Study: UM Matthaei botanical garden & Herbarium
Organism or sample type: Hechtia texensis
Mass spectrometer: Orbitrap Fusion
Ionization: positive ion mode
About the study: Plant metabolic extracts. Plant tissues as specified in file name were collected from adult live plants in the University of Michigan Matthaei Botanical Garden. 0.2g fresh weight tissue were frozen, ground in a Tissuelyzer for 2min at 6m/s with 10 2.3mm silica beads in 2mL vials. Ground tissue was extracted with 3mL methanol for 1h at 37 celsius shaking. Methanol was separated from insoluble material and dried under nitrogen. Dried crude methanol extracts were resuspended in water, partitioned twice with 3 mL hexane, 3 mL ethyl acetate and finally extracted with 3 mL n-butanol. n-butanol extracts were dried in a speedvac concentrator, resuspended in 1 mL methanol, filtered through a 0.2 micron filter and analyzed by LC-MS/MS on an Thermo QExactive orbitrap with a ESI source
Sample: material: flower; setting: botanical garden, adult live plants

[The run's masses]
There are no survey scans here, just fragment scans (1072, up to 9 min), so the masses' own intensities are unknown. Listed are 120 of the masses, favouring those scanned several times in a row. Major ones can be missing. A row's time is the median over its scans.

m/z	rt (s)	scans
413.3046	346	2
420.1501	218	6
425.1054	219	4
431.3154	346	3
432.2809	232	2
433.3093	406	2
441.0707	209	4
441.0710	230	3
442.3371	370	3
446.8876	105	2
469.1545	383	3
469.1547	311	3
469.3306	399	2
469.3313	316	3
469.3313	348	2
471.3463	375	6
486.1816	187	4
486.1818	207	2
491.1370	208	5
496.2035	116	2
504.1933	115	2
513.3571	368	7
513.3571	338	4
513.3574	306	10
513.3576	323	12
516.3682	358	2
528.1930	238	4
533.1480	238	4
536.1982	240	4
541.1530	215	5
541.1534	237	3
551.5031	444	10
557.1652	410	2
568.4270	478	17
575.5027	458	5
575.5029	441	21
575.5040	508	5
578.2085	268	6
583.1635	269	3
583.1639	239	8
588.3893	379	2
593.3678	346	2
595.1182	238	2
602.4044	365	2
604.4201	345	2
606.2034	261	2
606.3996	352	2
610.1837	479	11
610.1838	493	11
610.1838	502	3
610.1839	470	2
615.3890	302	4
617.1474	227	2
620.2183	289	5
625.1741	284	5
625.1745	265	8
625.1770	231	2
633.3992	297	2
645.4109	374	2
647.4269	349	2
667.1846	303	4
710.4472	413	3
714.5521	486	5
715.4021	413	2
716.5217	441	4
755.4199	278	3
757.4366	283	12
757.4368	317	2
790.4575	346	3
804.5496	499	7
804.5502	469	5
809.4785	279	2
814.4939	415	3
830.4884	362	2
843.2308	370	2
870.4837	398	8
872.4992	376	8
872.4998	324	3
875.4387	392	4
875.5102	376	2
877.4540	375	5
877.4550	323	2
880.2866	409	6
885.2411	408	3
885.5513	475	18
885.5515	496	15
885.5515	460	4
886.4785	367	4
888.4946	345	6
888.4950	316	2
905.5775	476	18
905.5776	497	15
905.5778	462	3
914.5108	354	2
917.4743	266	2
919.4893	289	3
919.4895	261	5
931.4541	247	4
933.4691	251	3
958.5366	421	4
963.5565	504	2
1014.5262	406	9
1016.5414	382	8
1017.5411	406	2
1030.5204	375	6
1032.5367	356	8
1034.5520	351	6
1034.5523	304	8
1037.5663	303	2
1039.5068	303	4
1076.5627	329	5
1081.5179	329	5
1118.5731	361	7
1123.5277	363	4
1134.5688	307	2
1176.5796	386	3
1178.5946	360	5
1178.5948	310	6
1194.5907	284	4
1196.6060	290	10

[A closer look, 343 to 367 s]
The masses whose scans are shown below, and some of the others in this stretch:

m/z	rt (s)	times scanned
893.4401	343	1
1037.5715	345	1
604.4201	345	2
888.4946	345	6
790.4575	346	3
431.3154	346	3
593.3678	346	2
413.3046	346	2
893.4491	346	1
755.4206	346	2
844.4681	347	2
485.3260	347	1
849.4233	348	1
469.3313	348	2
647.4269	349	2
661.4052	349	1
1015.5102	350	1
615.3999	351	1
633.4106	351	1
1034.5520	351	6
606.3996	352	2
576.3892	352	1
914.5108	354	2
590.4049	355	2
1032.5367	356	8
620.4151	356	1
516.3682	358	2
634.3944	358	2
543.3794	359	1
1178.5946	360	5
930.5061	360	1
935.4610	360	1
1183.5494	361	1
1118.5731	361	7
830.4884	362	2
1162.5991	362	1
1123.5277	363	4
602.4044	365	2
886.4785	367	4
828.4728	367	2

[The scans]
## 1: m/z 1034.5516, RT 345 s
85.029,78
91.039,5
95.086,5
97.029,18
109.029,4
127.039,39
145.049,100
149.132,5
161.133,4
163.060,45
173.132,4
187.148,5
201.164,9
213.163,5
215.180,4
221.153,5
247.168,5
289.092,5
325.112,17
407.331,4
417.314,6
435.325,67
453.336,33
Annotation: Ion C50H84NO21+, likely [M+NH4]+ of C50H80O21; structure open.

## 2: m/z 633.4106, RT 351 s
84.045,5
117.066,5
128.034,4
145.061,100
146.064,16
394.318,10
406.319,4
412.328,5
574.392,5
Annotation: Low-mass fragments fit 145.061 C5H9N2O3+, 117.066 C4H9N2O2+.

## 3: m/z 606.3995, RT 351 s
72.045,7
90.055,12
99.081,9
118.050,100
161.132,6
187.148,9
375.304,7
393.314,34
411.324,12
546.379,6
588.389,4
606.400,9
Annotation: Best ion formula, uncertain: C34H56NO8+.

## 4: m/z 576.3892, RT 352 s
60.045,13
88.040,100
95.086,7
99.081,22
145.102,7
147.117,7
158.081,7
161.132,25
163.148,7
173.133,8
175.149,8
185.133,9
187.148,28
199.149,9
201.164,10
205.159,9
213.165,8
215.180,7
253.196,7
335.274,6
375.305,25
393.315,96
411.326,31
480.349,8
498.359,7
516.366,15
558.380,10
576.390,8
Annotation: Mass differences fit H2O to 558.380. Ion C33H54NO7+, likely [M+H]+ of C33H53NO7; structure open.

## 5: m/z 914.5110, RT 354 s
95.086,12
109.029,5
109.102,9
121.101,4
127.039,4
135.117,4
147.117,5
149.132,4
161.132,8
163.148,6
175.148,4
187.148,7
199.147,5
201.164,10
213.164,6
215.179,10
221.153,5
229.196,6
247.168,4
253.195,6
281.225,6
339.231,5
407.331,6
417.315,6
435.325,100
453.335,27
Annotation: Ion C46H76NO17+, likely [M+NH4]+ of C46H72O17; structure open.

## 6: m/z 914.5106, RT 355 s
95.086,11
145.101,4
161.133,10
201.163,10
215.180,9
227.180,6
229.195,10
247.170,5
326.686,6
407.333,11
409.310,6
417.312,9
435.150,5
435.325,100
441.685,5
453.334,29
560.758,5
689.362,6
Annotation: Ion C46H76NO17+, likely [M+NH4]+ of C46H72O17; structure open.

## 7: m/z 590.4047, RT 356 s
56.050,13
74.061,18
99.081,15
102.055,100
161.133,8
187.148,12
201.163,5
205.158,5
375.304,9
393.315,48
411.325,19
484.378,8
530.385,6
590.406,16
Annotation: Ion C34H56NO7+, likely [M+H]+ of C34H55NO7; structure open.

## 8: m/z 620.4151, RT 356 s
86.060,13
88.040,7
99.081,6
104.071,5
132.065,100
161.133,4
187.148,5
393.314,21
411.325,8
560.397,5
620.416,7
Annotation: Best ion formula, uncertain: C35H58NO8+.

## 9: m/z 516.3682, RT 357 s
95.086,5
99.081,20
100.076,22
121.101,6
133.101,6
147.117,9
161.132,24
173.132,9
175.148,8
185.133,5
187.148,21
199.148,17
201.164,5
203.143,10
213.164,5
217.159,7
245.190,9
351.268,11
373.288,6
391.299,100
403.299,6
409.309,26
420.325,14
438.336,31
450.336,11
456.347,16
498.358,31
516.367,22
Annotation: Ion formula C31H50NO5+; adduct and structure open.

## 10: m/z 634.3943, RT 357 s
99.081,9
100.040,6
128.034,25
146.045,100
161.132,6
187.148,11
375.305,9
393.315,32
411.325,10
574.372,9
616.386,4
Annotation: Low-mass fragments fit 161.132 C12H17+, 128.034 C5H6NO3+, 100.040 C4H6NO2+, 99.081 C6H11O+. Candidate ion formulas, none certain: C35H56NO9+ 0.87.

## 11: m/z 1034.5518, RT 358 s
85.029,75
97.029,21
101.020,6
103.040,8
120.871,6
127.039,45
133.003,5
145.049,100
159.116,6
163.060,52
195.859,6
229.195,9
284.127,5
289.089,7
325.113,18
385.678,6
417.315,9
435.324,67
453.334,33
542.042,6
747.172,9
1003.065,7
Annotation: Ion C50H84NO21+, likely [M+NH4]+ of C50H80O21; structure open.

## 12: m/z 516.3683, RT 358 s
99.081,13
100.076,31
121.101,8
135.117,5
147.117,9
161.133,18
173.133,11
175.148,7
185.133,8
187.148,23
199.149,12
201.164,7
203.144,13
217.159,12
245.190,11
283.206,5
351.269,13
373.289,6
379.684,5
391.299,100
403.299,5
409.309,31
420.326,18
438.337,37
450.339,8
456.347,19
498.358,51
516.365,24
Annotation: Ion formula C31H50NO5+; adduct and structure open.

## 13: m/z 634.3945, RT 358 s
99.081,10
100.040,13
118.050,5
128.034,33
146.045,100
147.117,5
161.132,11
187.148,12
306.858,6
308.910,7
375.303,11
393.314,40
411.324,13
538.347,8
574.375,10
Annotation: Mass differences fit C2H4O2 to 574.375. Low-mass fragments fit 161.132 C12H17+, 147.117 C11H15+, 128.034 C5H6NO3+, 100.040 C4H6NO2+, 99.081 C6H11O+. Candidate ion formulas, none certain: C35H56NO9+ 0.69.

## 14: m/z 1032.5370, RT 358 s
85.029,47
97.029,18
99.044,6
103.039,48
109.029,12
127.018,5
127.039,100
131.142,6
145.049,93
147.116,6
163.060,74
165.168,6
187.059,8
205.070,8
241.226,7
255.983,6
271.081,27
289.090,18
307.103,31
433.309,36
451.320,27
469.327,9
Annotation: Ion C50H82NO21+, likely [M+NH4]+ of C50H78O21; structure open.

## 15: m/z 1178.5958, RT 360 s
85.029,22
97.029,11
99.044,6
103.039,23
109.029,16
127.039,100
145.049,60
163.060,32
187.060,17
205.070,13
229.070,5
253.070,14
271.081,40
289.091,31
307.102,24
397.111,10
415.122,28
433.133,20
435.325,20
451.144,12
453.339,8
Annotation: Ion C56H92NO25+, likely [M+NH4]+ of C56H88O25; structure open.

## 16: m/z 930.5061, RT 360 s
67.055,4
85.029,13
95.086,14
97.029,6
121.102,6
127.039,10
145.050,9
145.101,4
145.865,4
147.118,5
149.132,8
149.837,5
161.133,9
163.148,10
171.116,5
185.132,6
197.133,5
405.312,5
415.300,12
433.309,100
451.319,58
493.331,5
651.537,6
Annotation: Best ion formula, uncertain: C46H76NO18+.

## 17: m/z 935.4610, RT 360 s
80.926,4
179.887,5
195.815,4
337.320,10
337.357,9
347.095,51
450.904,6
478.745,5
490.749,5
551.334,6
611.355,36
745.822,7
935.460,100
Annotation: Ion formula C46H72NaO18+; adduct and structure open.
Structure candidates for C46H72O18 [M+Na]+, most likely first: C=C1CCC2(C(=O)OC3OC(COC4OC(CO)C(O)C(O)C4O)C(O)C(O)C3O)CCC3(C)C(=CCC4C5(C)CCC(OC6OCC(O)C(O)C6O)C(C)(CO)C5CCC43C)C2C1 0.10 | other 0.90

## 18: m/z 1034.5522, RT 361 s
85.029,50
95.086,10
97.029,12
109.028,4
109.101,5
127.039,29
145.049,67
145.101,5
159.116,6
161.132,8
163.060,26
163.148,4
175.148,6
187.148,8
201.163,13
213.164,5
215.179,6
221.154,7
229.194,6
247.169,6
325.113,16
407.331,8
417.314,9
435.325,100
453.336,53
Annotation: Ion C50H84NO21+, likely [M+NH4]+ of C50H80O21; structure open.

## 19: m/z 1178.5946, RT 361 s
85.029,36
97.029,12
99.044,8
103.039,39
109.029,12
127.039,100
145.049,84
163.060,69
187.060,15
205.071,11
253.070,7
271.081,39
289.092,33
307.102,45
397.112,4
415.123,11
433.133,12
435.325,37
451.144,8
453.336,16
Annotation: Ion C56H92NO25+, likely [M+NH4]+ of C56H88O25; structure open.

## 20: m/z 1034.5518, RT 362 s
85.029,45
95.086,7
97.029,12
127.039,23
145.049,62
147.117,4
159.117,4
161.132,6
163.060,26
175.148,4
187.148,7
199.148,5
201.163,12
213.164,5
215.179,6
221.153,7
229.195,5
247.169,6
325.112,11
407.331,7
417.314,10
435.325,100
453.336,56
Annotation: Ion C50H84NO21+, likely [M+NH4]+ of C50H80O21; structure open.

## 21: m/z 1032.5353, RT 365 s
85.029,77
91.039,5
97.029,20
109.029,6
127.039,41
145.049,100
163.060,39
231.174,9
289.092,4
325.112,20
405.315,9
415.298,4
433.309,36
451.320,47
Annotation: Ion C50H82NO21+, likely [M+NH4]+ of C50H78O21; structure open. Class: Prenol lipids.

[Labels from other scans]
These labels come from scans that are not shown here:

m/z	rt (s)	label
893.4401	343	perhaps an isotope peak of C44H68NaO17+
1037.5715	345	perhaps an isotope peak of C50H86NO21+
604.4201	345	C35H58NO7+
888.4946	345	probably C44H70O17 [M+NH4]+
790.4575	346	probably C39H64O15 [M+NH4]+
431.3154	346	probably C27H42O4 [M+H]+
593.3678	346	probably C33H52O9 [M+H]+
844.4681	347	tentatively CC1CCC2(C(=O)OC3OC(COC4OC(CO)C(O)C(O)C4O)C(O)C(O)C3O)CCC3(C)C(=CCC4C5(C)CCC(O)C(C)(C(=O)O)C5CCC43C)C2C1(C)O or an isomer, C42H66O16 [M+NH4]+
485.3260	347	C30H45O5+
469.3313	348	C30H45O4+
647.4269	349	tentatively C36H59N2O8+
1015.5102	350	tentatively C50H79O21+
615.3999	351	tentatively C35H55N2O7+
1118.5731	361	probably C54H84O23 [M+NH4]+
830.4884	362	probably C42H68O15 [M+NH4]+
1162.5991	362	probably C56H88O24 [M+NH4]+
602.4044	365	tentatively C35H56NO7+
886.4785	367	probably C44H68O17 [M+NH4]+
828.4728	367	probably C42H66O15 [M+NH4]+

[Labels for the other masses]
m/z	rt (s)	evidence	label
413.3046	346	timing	probably [M+H-H2O]+ of the molecule that gives 431.3154 (C27H42O4)
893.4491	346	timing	probably [M+Na]+ of the molecule that gives 888.4946 (C44H70O17)
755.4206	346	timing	probably [M+H-H2O]+ of the molecule that gives 790.4575 (C39H64O15)
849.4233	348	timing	probably [M+Na]+ of the molecule that gives 844.4681 (C42H66O16)
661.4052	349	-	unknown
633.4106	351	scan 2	unknown
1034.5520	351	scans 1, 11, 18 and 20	probably C50H80O21 [M+NH4]+
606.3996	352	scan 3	tentatively C34H56NO8+
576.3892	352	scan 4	probably C33H53NO7 [M+H]+
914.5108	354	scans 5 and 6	probably C46H72O17 [M+NH4]+
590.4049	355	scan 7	probably C34H55NO7 [M+H]+
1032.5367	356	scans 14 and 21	probably C50H78O21 [M+NH4]+
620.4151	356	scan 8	tentatively C35H58NO8+
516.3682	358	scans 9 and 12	C31H50NO5+
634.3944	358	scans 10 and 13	unknown
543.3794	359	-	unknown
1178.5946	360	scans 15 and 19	probably C56H88O25 [M+NH4]+
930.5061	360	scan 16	tentatively C46H76NO18+
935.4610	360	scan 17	C46H72NaO18+
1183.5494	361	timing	probably [M+Na]+ of the molecule that gives 1178.5946 (C56H88O25)
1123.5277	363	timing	probably [M+Na]+ of the molecule that gives 1118.5731 (C54H84O23)

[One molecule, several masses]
- At 345 s, 2 masses probably come from one molecule, C44H70O17: 888.4946 [M+NH4]+ and 893.4491 [M+Na]+.
- At 346 s, 2 masses probably come from one molecule, C39H64O15: 790.4575 [M+NH4]+ and 755.4206 [M+H-H2O]+.
- At 346 s, 2 masses probably come from one molecule, C27H42O4: 431.3154 [M+H]+ and 413.3046 [M+H-H2O]+.
- At 347 s, 2 masses probably come from one molecule, tentatively CC1CCC2(C(=O)OC3OC(COC4OC(CO)C(O)C(O)C4O)C(O)C(O)C3O)CCC3(C)C(=CCC4C5(C)CCC(O)C(C)(C(=O)O)C5CCC43C)C2C1(C)O or an isomer (C42H66O16): 844.4681 [M+NH4]+ and 849.4233 [M+Na]+.
- At 360 s, 2 masses probably come from one molecule, C56H88O25: 1178.5946 [M+NH4]+ and 1183.5494 [M+Na]+.
- At 361 s, 2 masses probably come from one molecule, C54H84O23: 1118.5731 [M+NH4]+ and 1123.5277 [M+Na]+.